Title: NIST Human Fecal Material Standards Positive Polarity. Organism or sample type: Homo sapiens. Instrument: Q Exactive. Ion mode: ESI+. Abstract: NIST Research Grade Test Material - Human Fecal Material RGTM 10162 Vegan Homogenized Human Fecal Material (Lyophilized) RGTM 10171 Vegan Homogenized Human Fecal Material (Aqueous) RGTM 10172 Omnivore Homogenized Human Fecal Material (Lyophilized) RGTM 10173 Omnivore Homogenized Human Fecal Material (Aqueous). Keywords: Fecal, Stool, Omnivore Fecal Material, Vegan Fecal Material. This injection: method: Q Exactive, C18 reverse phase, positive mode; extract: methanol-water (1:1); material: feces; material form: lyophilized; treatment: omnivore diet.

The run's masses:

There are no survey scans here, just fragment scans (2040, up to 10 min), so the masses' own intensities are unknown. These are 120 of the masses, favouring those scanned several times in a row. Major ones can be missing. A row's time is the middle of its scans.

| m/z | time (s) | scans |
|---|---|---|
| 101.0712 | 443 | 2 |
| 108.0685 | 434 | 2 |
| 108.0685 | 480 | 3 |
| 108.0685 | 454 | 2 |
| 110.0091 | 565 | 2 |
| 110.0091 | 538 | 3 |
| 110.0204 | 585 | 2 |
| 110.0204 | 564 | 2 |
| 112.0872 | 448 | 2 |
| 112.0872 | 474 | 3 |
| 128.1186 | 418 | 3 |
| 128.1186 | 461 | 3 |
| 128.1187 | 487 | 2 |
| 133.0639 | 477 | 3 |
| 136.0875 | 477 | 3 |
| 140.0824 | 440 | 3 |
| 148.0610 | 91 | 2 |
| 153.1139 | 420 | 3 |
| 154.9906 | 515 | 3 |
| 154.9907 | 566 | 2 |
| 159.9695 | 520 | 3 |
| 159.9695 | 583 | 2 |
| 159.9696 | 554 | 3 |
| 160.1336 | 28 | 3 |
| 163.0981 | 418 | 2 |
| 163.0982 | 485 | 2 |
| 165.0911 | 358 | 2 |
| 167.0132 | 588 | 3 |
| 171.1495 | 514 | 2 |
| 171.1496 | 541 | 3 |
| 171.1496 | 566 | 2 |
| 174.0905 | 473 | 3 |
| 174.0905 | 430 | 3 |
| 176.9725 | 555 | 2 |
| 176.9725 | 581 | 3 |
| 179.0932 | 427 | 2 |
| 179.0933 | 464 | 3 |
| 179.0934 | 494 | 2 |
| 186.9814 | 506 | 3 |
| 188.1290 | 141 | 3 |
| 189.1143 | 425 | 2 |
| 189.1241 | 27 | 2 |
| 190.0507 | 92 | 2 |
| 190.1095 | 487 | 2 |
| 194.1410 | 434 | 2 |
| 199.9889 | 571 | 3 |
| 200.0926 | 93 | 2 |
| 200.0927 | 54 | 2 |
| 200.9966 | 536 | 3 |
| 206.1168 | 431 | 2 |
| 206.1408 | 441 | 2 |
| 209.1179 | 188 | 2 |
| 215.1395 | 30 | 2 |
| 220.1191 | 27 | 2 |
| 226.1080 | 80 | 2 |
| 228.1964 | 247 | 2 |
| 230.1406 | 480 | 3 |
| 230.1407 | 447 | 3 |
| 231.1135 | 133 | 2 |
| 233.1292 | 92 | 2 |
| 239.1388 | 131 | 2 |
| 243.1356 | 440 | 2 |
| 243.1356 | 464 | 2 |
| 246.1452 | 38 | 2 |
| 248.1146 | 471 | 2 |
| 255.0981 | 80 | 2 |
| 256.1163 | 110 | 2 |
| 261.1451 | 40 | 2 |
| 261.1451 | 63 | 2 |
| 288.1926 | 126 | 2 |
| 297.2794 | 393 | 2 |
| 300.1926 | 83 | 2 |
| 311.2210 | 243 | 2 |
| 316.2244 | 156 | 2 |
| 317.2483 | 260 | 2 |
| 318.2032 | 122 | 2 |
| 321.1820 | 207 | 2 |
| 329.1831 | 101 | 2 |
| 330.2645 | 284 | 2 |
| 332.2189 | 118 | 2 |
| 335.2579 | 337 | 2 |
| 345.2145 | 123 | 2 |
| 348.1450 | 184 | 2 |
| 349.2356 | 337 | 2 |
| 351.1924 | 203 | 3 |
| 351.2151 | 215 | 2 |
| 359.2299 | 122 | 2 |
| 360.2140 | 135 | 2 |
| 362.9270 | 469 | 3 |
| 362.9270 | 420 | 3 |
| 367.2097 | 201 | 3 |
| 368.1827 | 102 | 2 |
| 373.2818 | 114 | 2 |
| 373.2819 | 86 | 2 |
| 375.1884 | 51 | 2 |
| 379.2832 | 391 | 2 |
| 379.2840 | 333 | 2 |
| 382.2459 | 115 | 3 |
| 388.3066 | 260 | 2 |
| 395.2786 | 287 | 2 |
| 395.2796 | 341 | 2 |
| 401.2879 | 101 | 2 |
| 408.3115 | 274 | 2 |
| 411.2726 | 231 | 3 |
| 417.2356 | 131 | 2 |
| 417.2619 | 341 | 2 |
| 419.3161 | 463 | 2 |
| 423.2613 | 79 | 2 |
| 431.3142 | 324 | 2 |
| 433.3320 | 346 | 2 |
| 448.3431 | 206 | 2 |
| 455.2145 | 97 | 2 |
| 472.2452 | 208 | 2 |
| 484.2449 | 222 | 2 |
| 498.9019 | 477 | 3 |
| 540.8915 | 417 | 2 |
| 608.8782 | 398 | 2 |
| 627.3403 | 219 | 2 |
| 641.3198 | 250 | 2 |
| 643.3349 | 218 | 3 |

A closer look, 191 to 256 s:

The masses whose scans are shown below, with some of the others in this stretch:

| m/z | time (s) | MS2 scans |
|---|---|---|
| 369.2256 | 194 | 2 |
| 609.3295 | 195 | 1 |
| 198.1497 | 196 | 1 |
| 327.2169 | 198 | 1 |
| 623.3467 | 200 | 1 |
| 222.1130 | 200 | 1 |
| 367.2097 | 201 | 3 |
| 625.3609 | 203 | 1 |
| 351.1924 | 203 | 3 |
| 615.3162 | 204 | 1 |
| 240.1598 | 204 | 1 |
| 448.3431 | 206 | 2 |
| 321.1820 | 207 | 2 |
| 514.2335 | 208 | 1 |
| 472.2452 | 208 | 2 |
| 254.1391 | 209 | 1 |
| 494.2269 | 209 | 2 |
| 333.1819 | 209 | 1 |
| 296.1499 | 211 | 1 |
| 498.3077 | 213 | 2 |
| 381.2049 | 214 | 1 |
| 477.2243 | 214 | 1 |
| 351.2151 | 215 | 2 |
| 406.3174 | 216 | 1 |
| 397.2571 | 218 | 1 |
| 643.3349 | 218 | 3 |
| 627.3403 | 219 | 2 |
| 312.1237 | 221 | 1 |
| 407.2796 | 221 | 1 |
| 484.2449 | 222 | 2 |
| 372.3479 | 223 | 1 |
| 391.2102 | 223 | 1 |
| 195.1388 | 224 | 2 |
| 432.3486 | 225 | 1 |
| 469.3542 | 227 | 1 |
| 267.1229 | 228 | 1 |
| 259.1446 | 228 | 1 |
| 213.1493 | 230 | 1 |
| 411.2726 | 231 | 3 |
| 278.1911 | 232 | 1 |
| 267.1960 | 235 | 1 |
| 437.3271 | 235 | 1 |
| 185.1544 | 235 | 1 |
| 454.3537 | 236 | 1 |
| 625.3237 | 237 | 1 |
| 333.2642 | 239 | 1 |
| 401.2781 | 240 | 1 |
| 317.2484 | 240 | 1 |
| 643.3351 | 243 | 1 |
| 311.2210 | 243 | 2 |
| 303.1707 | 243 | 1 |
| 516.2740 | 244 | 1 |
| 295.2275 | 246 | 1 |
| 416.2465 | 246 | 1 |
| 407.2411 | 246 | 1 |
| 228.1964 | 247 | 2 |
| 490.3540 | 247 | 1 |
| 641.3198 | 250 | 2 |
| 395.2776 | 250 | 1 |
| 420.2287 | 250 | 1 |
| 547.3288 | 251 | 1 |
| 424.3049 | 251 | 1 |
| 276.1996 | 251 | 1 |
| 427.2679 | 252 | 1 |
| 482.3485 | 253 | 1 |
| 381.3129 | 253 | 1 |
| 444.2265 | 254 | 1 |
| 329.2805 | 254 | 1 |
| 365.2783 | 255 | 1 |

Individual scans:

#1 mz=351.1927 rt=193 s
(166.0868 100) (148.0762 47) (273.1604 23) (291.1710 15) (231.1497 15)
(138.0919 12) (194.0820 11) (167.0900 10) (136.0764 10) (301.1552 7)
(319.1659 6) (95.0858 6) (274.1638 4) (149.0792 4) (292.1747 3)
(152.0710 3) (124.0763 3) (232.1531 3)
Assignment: Best ion formula, uncertain: C18H27N2O5+.
Peak formulas, by exact mass: 319.1659 C17H23N2O4+ (loss of CH4O) | 301.1552 C17H21N2O3+ | 291.1710 C16H23N2O3+ (loss of C2H4O2) | 273.1604 C16H21N2O2+ (loss of C2H6O3) | 231.1497 C14H19N2O+ | 194.0820 C10H12NO3+ | 166.0868 C9H12NO2+ | 148.0762 C9H10NO+ | 138.0919 C8H12NO+ | 136.0764 C8H10NO+ | 95.0858 C7H11+

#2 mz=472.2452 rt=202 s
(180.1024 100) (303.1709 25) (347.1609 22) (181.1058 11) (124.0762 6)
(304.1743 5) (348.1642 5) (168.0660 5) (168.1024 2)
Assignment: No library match. Tentative formulas, best first: C25H34N3O6+, score 0.50. The first would be C25H33N3O6 as [M+H]+. Assuming C25H34N3O6+: assigned ions: 347.1609 C18H23N2O5+, 303.1709 C17H23N2O3+, 180.1024 C10H14NO2+, 168.0660 C8H10NO3+, 124.0762 C7H10NO+.

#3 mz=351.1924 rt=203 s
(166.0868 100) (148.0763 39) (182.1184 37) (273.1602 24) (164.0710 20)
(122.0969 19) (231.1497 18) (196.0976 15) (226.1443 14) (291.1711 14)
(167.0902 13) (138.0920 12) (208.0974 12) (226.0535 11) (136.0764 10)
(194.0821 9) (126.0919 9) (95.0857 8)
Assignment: Best ion formula, uncertain: C18H27N2O5+. This scan alone may not settle the call.
Peak formulas, by exact mass: 291.1711 C16H23N2O3+ (loss of C2H4O2) | 273.1602 C16H21N2O2+ (loss of C2H6O3) | 231.1497 C14H19N2O+ | 226.1443 C12H20NO3+ | 208.0974 C11H14NO3+ | 196.0976 C10H14NO3+ | 194.0821 C10H12NO3+ | 182.1184 C10H16NO2+ | 166.0868 C9H12NO2+ | 164.0710 C9H10NO2+ | 148.0763 C9H10NO+ | 138.0920 C8H12NO+ | 136.0764 C8H10NO+ | 126.0919 C7H12NO+ | 122.0969 C8H12N+ | 95.0857 C7H11+

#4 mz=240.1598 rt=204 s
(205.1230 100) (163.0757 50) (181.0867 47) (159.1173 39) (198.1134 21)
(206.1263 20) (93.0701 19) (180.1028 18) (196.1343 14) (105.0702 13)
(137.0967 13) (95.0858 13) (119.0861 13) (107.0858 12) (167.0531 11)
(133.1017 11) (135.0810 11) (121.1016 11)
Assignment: The ion is C13H22NO3+.
Peak formulas, by exact mass: 205.1230 C13H17O2+ (loss of H2O + NH3) | 198.1134 C10H16NO3+ (loss of C3H6) | 196.1343 C11H18NO2+ (loss of C2H4O) | 181.0867 C10H13O3+ (loss of C3H9N) | 180.1028 C10H14NO2+ (loss of C3H8O) | 163.0757 C10H11O2+ | 159.1173 C12H15+ | 137.0967 C9H13O+ | 135.0810 C9H11O+ | 133.1017 C10H13+ | 121.1016 C9H13+ | 119.0861 C9H11+ | 107.0858 C8H11+ | 105.0702 C8H9+ | 95.0858 C7H11+ | 93.0701 C7H9+

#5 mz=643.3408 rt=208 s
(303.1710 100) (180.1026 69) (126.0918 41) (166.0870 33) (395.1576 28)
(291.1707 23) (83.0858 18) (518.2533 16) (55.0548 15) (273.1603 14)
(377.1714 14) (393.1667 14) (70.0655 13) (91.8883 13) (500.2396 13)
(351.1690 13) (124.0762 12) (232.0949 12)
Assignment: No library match. Formula: undetermined. Low-mass fragments fit 166.0870 C9H12NO2+, 126.0918 C7H12NO+, 124.0762 C7H10NO+, 83.0858 C6H11+, 70.0655 C4H8N+, 55.0548 C4H7+.

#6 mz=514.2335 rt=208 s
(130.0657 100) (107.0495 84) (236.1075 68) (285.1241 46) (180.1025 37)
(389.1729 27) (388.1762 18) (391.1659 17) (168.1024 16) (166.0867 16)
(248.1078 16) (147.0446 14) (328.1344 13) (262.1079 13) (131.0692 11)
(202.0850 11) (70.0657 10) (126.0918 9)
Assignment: The ion is C30H32N3O5+. Class: Carboxylic acids and derivatives.
Peak formulas, by exact mass: 391.1659 C23H23N2O4+ | 328.1344 C22H18NO2+ | 285.1241 C16H17N2O3+ | 262.1079 C14H16NO4+ | 248.1078 C17H14NO+ | 236.1075 C16H14NO+ | 180.1025 C10H14NO2+ | 168.1024 C9H14NO2+ | 166.0867 C9H12NO2+ | 147.0446 C9H7O2+ | 130.0657 C9H8N+ | 126.0918 C7H12NO+ | 107.0495 C7H7O+ | 70.0657 C4H8N+

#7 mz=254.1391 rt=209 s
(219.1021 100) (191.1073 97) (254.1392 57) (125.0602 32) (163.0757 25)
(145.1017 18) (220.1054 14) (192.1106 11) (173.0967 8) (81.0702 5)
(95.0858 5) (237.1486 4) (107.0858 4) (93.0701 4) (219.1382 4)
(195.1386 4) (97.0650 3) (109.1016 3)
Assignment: The ion is C13H20NO4+. Class: Phenylpropanoic acids.
Peak formulas, by exact mass: 254.1392 precursor | 219.1021 C13H15O3+ (loss of H2O + NH3) | 191.1073 C12H15O2+ (loss of CH5NO2) | 173.0967 C12H13O+ | 163.0757 C10H11O2+ (loss of C3H9NO2) | 145.1017 C11H13+ | 125.0602 C7H9O2+ | 107.0858 C8H11+ | 95.0858 C7H11+ | 93.0701 C7H9+ | 81.0702 C6H9+

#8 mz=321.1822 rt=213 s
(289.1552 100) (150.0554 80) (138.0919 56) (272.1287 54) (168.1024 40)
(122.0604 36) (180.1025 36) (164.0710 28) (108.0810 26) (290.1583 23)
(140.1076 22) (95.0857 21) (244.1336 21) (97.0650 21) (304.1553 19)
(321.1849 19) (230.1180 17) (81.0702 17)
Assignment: Best ion formula, uncertain: C17H25N2O4+. This spectrum alone may not be enough to confirm it.
Peak formulas, by exact mass: 321.1849 precursor | 304.1553 C17H22NO4+ (loss of NH3) | 289.1552 C16H21N2O3+ (loss of CH4O) | 272.1287 C16H18NO3+ | 244.1336 C15H18NO2+ (loss of C2H7NO2) | 230.1180 C14H16NO2+ (loss of C3H9NO2) | 180.1025 C10H14NO2+ | 168.1024 C9H14NO2+ | 164.0710 C9H10NO2+ | 150.0554 C8H8NO2+ | 140.1076 C8H14NO+ | 138.0919 C8H12NO+ | 122.0604 C7H8NO+ | 108.0810 C7H10N+ | 97.0650 C6H9O+ | 95.0857 C7H11+ | 81.0702 C6H9+

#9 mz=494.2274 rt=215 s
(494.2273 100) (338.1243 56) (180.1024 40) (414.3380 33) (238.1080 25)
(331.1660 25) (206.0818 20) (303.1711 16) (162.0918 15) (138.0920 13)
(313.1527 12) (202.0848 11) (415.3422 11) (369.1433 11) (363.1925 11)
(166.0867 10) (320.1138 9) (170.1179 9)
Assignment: Ion C25H33N3NaO6+, likely [M+Na]+ of C25H33N3O6; structure open. Another ion of the same compound would help confirm this.
Peak formulas, by exact mass: 494.2273 precursor | 369.1433 C18H22N2NaO5+ | 363.1925 C19H27N2O5+ | 338.1243 C17H19N2NaO4+• | 331.1660 C18H23N2O4+ | 320.1138 C16H18NO6+ | 313.1527 C16H22N2NaO3+ | 303.1711 C17H23N2O3+ | 238.1080 C12H16NO4+ | 206.0818 C11H12NO3+ | 202.0848 C10H13NNaO2+ | 180.1024 C10H14NO2+ | 170.1179 C9H16NO2+ | 166.0867 C9H12NO2+ | 162.0918 C10H12NO+ | 138.0920 C8H12NO+

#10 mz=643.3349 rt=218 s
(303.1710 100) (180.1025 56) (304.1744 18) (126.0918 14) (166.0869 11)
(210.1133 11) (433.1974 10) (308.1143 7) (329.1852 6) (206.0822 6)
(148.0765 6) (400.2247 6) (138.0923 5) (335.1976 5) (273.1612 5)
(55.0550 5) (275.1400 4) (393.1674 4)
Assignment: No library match. Tentative formulas, best first: C33H47N4O9+, score 0.11. Low-mass fragments fit 138.0923 C8H12NO+, 126.0918 C7H12NO+.

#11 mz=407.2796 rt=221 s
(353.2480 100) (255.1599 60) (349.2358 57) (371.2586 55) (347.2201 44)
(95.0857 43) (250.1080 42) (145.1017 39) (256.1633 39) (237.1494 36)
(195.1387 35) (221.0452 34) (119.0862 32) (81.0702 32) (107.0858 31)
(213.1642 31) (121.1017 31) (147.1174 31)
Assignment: Ion C24H39O5+, likely [M+H]+ of C24H38O5; structure open.
Peak formulas, by exact mass: 371.2586 C24H35O3+ (loss of 2 H2O) | 353.2480 C24H33O2+ (loss of 3 H2O) | 255.1599 C14H23O4+ | 237.1494 C14H21O3+ | 213.1642 C16H21+ | 195.1387 C12H19O2+ | 147.1174 C11H15+ | 145.1017 C11H13+ | 121.1017 C9H13+ | 119.0862 C9H11+ | 107.0858 C8H11+ | 95.0857 C7H11+ | 81.0702 C6H9+
Possible structures for C24H38O5 [M+H]+ (probability): CC(CCC(=O)O)C1CCC2C3C(=CC(O)C12C)C1(C)CCC(O)CC1CC3O (0.04) | 3alpha,12beta-Dihydroxy-11-oxo-5beta-cholan-24-oic Acid, CC(CCC(=O)O)C1CCC2C3CCC4CC(O)CCC4(C)C3C(=O)C(O)C12C (0.04) | 3alpha,9alpha-Dihydroxy-11-oxo-5beta-cholan-24-oic Acid, CC(CCC(=O)O)C1CCC2C3CCC4CC(O)CCC4(C)C3(O)C(=O)CC12C (0.03) | other (0.89)

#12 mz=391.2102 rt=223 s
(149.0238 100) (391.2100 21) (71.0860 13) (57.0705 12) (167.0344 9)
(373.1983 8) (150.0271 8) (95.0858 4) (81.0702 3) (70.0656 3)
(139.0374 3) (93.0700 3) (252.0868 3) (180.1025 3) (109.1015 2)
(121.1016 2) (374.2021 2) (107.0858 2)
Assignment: Ion C20H32NaO6+, likely [M+Na]+ of C20H32O6; structure open.
Peak formulas, by exact mass: 391.2100 precursor | 167.0344 C8H7O4+ | 149.0238 C8H5O3+ | 71.0860 C5H11+ | 57.0705 C4H9+

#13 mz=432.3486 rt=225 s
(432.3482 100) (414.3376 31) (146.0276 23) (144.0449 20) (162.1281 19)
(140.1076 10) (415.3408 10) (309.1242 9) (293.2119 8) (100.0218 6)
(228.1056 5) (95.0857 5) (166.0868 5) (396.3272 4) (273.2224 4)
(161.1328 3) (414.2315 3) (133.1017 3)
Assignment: Ion C27H46NO3+, likely [M+H]+ of C27H45NO3; structure open. Class: Steroids and steroid derivatives.
Peak formulas, by exact mass: 432.3482 precursor | 414.3376 C27H44NO2+ (loss of H2O) | 396.3272 C27H42NO+ (loss of 2 H2O) | 293.2119 C18H29O3+ | 273.2224 C19H29O+ | 166.0868 C9H12NO2+ | 162.1281 C11H16N+ | 161.1328 C12H17+ | 144.0449 C9H6NO+ | 140.1076 C8H14NO+ | 133.1017 C10H13+ | 95.0857 C7H11+

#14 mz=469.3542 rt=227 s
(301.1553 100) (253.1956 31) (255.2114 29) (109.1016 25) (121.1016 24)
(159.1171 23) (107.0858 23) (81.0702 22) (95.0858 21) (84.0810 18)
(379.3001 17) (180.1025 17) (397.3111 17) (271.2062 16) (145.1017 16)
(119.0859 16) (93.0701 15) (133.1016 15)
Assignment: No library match. Formula: undetermined. Low-mass fragments fit 159.1171 C12H15+, 145.1017 C11H13+, 133.1016 C10H13+, 121.1016 C9H13+, 119.0859 C9H11+, 109.1016 C8H13+, 107.0858 C8H11+, 95.0858 C7H11+, 93.0701 C7H9+, 84.0810 C5H10N+, 81.0702 C6H9+. Often a marker: 84.0810 (lysine or pipecolate immonium); isomers are possible.

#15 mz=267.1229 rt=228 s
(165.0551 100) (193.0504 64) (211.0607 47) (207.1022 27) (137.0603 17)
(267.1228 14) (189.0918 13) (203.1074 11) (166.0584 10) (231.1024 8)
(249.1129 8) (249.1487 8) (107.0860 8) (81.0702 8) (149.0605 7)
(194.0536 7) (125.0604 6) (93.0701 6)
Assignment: Ion C14H19O5+, likely [M+H]+ of C14H18O5; structure open.
Peak formulas, by exact mass: 267.1228 precursor | 249.1129 C14H17O4+ (loss of H2O) | 231.1024 C14H15O3+ (loss of 2 H2O) | 211.0607 C10H11O5+ (loss of C4H8) | 207.1022 C12H15O3+ (loss of C2H4O2) | 203.1074 C13H15O2+ (loss of CH2O2 + H2O) | 193.0504 C10H9O4+ (loss of C4H10O) | 189.0918 C12H13O2+ (loss of C2H6O3) | 165.0551 C9H9O3+ | 149.0605 C9H9O2+ | 137.0603 C8H9O2+ | 125.0604 C7H9O2+ | 107.0860 C8H11+ | 93.0701 C7H9+ | 81.0702 C6H9+

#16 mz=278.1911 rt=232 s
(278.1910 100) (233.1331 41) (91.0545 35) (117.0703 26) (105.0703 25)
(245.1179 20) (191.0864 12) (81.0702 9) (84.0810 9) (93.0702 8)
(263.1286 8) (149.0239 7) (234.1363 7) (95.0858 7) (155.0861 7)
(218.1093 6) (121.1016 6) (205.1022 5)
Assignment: Tentative: Amitriptyline (C20H23N, [M+H]+), CN(C)CCC=C1c2ccccc2CCc2ccccc21, or a close isomer. Belongs to Benzenoids > Dibenzocycloheptenes.
Peak formulas, by exact mass: 278.1910 precursor | 233.1331 C18H17+ (loss of C2H7N) | 218.1093 C17H14+• | 205.1022 C16H13+ (loss of C4H11N) | 191.0864 C15H11+ (loss of C5H13N) | 155.0861 C12H11+ | 117.0703 C9H9+ | 105.0703 C8H9+ | 91.0545 C7H7+ | 84.0810 C5H10N+

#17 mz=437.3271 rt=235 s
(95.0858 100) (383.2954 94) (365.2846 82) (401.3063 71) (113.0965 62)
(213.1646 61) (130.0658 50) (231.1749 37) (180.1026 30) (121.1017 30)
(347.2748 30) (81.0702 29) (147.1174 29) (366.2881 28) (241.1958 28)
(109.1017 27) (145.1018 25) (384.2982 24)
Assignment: Ion C26H45O5+, likely [M+H]+ of C26H44O5; structure open. Class: Steroids and steroid derivatives.
Peak formulas, by exact mass: 401.3063 C26H41O3+ (loss of 2 H2O) | 383.2954 C26H39O2+ (loss of 3 H2O) | 365.2846 C26H37O+ | 347.2748 C26H35+ | 231.1749 C16H23O+ | 213.1646 C16H21+ | 147.1174 C11H15+ | 145.1018 C11H13+ | 121.1017 C9H13+ | 113.0965 C7H13O+ | 109.1017 C8H13+ | 95.0858 C7H11+ | 81.0702 C6H9+

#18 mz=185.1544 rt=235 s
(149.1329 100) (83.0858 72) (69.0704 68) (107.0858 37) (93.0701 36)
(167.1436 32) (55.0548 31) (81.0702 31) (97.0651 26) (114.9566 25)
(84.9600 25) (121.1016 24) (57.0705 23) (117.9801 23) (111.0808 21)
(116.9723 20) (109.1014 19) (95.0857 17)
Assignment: The ion is C11H21O2+.
Peak formulas, by exact mass: 167.1436 C11H19O+ (loss of H2O) | 149.1329 C11H17+ (loss of 2 H2O) | 121.1016 C9H13+ | 111.0808 C7H11O+ (loss of C4H10O) | 109.1014 C8H13+ (loss of C3H8O2) | 107.0858 C8H11+ | 97.0651 C6H9O+ (loss of C5H12O) | 95.0857 C7H11+ (loss of C4H10O2) | 93.0701 C7H9+ | 83.0858 C6H11+ | 81.0702 C6H9+ | 69.0704 C5H9+ | 57.0705 C4H9+ | 55.0548 C4H7+

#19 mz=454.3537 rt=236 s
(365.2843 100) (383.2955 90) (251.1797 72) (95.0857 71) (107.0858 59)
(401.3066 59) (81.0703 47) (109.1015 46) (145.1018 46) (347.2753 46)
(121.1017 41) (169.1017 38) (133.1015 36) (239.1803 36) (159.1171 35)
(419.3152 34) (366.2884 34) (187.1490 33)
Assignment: Elutes with scan 17, and together they fit one molecule, C26H44O5, as [M+H]+ there and [M+NH4]+ here. So this ion is probably C26H48NO5+.
Peak formulas, by exact mass: 401.3066 C26H41O3+ (loss of 2 H2O + NH3) | 383.2955 C26H39O2+ | 365.2843 C26H37O+ | 239.1803 C18H23+ | 187.1490 C14H19+ | 169.1017 C13H13+ | 159.1171 C12H15+ | 145.1018 C11H13+ | 133.1015 C10H13+ | 121.1017 C9H13+ | 109.1015 C8H13+ | 107.0858 C8H11+ | 95.0857 C7H11+ | 81.0703 C6H9+

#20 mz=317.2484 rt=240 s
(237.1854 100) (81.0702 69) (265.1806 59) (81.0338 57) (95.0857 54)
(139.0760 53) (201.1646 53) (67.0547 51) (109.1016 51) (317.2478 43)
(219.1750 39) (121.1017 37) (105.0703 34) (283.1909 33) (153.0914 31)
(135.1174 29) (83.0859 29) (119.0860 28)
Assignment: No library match. Formula: undetermined. Low-mass fragments fit 139.0760 C8H11O2+, 135.1174 C10H15+, 121.1017 C9H13+, 119.0860 C9H11+, 109.1016 C8H13+, 105.0703 C8H9+, 95.0857 C7H11+, 83.0859 C6H11+, 81.0702 C6H9+, 81.0338 C5H5O+, 67.0547 C5H7+.

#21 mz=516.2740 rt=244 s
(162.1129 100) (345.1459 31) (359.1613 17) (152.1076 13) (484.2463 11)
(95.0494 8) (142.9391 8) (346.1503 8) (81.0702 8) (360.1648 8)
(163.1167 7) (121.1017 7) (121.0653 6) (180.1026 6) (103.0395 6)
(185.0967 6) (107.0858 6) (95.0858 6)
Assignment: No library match. Formula: undetermined. Low-mass fragments fit 162.1129 C7H16NO3+, 152.1076 C9H14NO+, 121.1017 C9H13+, 121.0653 C8H9O+, 107.0858 C8H11+, 103.0395 C4H7O3+, 95.0858 C7H11+, 95.0494 C6H7O+, 81.0702 C6H9+.

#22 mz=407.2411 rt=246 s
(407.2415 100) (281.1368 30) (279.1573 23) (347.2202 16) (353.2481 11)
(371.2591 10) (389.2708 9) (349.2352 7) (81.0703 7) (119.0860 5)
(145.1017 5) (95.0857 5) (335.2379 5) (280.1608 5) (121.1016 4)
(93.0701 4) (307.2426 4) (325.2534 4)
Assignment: Ion C21H36NaO6+, likely [M+Na]+ of C21H36O6; structure open.
Peak formulas, by exact mass: 407.2415 precursor | 349.2352 C19H34NaO4+ (loss of C2H2O2) | 347.2202 C19H32NaO4+ (loss of C2H4O2) | 281.1368 C13H22NaO5+ | 279.1573 C14H24NaO4+ | 145.1017 C11H13+ | 121.1016 C9H13+ | 119.0860 C9H11+ | 95.0857 C7H11+ | 93.0701 C7H9+ | 81.0703 C6H9+

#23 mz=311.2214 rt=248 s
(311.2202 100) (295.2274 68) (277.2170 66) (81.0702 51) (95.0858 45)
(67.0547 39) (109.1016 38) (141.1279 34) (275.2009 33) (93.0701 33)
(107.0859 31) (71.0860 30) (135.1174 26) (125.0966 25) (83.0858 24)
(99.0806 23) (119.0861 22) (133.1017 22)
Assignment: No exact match. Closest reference: FA 18:2;O ([M+H-H2O]+ 279.2319), shifted by +31.9898 (+O2). Ion formula C18H31O4+. Suggests two more oxygens. The scaffold is a hypothesis.
Peak formulas, by exact mass: 311.2202 precursor | 275.2009 C18H27O2+ (loss of 2 H2O) | 135.1174 C10H15+ | 133.1017 C10H13+ | 119.0861 C9H11+ | 109.1016 C8H13+ | 107.0859 C8H11+ | 99.0806 C6H11O+ | 95.0858 C7H11+ | 93.0701 C7H9+ | 83.0858 C6H11+ | 81.0702 C6H9+ | 71.0860 C5H11+ | 67.0547 C5H7+

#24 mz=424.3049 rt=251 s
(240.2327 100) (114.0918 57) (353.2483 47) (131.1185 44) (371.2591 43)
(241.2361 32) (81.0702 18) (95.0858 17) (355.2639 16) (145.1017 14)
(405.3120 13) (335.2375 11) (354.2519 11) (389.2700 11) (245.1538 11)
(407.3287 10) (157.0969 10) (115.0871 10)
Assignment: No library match. Formula: undetermined. Low-mass fragments fit 145.1017 C11H13+, 131.1185 C6H15N2O+, 115.0871 C5H11N2O+, 114.0918 C6H12NO+, 95.0858 C7H11+, 81.0702 C6H9+.

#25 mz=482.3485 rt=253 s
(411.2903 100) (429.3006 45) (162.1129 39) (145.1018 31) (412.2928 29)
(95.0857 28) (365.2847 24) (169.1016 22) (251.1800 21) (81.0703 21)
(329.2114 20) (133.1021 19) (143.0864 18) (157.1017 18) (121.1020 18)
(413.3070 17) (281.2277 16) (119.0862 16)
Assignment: The ion is C27H48NO6+. Class: Steroids and steroid derivatives.
Peak formulas, by exact mass: 429.3006 C27H41O4+ (loss of 2 H2O + NH3) | 411.2903 C27H39O3+ | 365.2847 C26H37O+ | 251.1800 C19H23+ | 169.1016 C13H13+ | 162.1129 C7H16NO3+ | 157.1017 C12H13+ | 145.1018 C11H13+ | 143.0864 C11H11+ | 133.1021 C10H13+ | 121.1020 C9H13+ | 119.0862 C9H11+ | 95.0857 C7H11+ | 81.0703 C6H9+

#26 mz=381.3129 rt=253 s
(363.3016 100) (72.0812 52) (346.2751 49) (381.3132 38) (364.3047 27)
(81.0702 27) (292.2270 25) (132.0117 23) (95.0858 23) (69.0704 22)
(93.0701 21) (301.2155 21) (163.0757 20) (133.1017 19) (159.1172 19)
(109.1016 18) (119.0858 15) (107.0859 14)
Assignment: Ion C22H41N2O3+, likely [M+H]+ of C22H40N2O3; structure open.
Peak formulas, by exact mass: 381.3132 precursor | 363.3016 C22H39N2O2+ (loss of H2O) | 346.2751 C22H36NO2+ (loss of H2O + NH3) | 292.2270 C18H30NO2+ (loss of C4H11NO) | 163.0757 C10H11O2+ | 159.1172 C12H15+ | 133.1017 C10H13+ | 119.0858 C9H11+ | 109.1016 C8H13+ | 107.0859 C8H11+ | 95.0858 C7H11+ | 93.0701 C7H9+ | 81.0702 C6H9+ | 72.0812 C4H10N+ | 69.0704 C5H9+
Possible structures for C22H40N2O3 [M+H]+ (probability): CCCCCC(O)C=CC1CCC(=O)C1CCCCC(=O)NCCCCN (in silico) (0.10) | other (0.90)

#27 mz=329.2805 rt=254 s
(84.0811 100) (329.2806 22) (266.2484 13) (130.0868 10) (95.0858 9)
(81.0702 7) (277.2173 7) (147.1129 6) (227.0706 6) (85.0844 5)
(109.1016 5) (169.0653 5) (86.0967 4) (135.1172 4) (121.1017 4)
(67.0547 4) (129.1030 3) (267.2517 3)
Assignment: Ion C18H37N2O3+, likely [M+H]+ of C18H36N2O3; structure open. Class: Carboxylic acids and derivatives.
Peak formulas, by exact mass: 329.2806 precursor | 266.2484 C17H32NO+ (loss of CH5NO2) | 147.1129 C6H15N2O2+ | 135.1172 C10H15+ | 130.0868 C6H12NO2+ | 109.1016 C8H13+ | 95.0858 C7H11+ | 86.0967 C5H12N+ | 84.0811 C5H10N+ | 81.0702 C6H9+
Possible structures for C18H36N2O3 [M+H]+ (probability): Lauroyl Lysine, CCCCCCCCCCCC(=O)NCCCCC(N)C(=O)O (0.26) | Lys-C12:0, CCCCCCCCCCCC(=O)NC(CCCCN)C(=O)O (0.08) | other (0.66)

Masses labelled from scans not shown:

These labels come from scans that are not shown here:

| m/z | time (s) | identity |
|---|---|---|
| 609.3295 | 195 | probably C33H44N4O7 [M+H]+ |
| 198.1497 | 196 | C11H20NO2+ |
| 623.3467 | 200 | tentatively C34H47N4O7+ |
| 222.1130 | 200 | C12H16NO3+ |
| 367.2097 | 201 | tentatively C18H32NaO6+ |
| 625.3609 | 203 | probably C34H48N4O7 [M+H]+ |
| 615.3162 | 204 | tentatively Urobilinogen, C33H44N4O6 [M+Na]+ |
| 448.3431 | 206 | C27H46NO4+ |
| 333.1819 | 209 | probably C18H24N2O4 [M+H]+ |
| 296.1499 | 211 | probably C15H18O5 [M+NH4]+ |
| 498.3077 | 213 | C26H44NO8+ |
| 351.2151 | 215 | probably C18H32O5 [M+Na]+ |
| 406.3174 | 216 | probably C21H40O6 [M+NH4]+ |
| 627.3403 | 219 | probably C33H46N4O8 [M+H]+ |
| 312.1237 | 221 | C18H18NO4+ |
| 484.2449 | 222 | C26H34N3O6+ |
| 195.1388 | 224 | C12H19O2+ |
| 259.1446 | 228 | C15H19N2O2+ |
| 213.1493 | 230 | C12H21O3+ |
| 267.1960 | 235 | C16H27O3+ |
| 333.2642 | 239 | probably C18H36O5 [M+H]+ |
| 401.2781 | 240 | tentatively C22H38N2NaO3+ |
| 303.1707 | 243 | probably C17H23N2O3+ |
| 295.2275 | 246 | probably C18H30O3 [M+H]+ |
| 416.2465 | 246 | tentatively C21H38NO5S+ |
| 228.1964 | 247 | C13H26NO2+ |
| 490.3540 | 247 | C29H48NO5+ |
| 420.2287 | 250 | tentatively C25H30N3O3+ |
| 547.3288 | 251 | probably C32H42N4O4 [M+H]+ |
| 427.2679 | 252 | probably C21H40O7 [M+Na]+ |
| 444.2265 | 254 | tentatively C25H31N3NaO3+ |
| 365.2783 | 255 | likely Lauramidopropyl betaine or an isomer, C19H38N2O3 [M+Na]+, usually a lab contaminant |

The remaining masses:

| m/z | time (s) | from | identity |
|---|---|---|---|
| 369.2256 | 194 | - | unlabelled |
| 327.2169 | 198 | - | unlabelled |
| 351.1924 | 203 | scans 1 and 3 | tentatively C18H27N2O5+ |
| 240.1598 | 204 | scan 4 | C13H22NO3+ |
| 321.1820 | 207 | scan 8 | tentatively C17H25N2O4+ |
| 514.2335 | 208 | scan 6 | C30H32N3O5+ |
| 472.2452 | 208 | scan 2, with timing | probably [M+H]+ of the molecule that gives 494.2269 (C25H33N3O6) |
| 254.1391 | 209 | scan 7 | C13H20NO4+ |
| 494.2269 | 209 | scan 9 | probably C25H33N3O6 [M+Na]+ |
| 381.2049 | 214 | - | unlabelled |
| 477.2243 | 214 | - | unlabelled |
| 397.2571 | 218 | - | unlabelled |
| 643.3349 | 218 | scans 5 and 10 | unlabelled |
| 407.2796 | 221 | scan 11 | probably C24H38O5 [M+H]+ |
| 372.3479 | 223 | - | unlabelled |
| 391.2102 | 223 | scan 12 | probably C20H32O6 [M+Na]+ |
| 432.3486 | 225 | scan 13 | probably C27H45NO3 [M+H]+ |
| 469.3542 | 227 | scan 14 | unlabelled |
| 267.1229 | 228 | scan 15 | probably C14H18O5 [M+H]+ |
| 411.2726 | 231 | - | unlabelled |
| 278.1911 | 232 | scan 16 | tentatively Amitriptyline or an isomer, C20H23N [M+H]+ |
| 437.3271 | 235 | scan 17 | probably C26H44O5 [M+H]+ |
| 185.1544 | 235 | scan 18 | C11H21O2+ |
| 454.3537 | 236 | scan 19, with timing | probably [M+NH4]+ of the molecule that gives 437.3271 (C26H44O5) |
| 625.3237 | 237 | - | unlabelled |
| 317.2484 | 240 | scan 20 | unlabelled |
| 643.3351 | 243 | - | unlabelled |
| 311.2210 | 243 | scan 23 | C18H31O4+ |
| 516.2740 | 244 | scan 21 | unlabelled |
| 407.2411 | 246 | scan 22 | probably C21H36O6 [M+Na]+ |
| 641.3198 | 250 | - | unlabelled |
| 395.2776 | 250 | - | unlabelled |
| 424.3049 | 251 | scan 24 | unlabelled |
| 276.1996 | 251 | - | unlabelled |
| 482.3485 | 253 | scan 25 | C27H48NO6+ |
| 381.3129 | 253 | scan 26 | probably C22H40N2O3 [M+H]+ |
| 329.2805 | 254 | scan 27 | probably C18H36N2O3 [M+H]+ |

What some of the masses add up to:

- At 209 s, 2 masses probably come from one molecule, C25H33N3O6: 494.2269 [M+Na]+ and 472.2452 [M+H]+.
- At 235 s, 2 masses probably come from one molecule, C26H44O5: 437.3271 [M+H]+ and 454.3537 [M+NH4]+.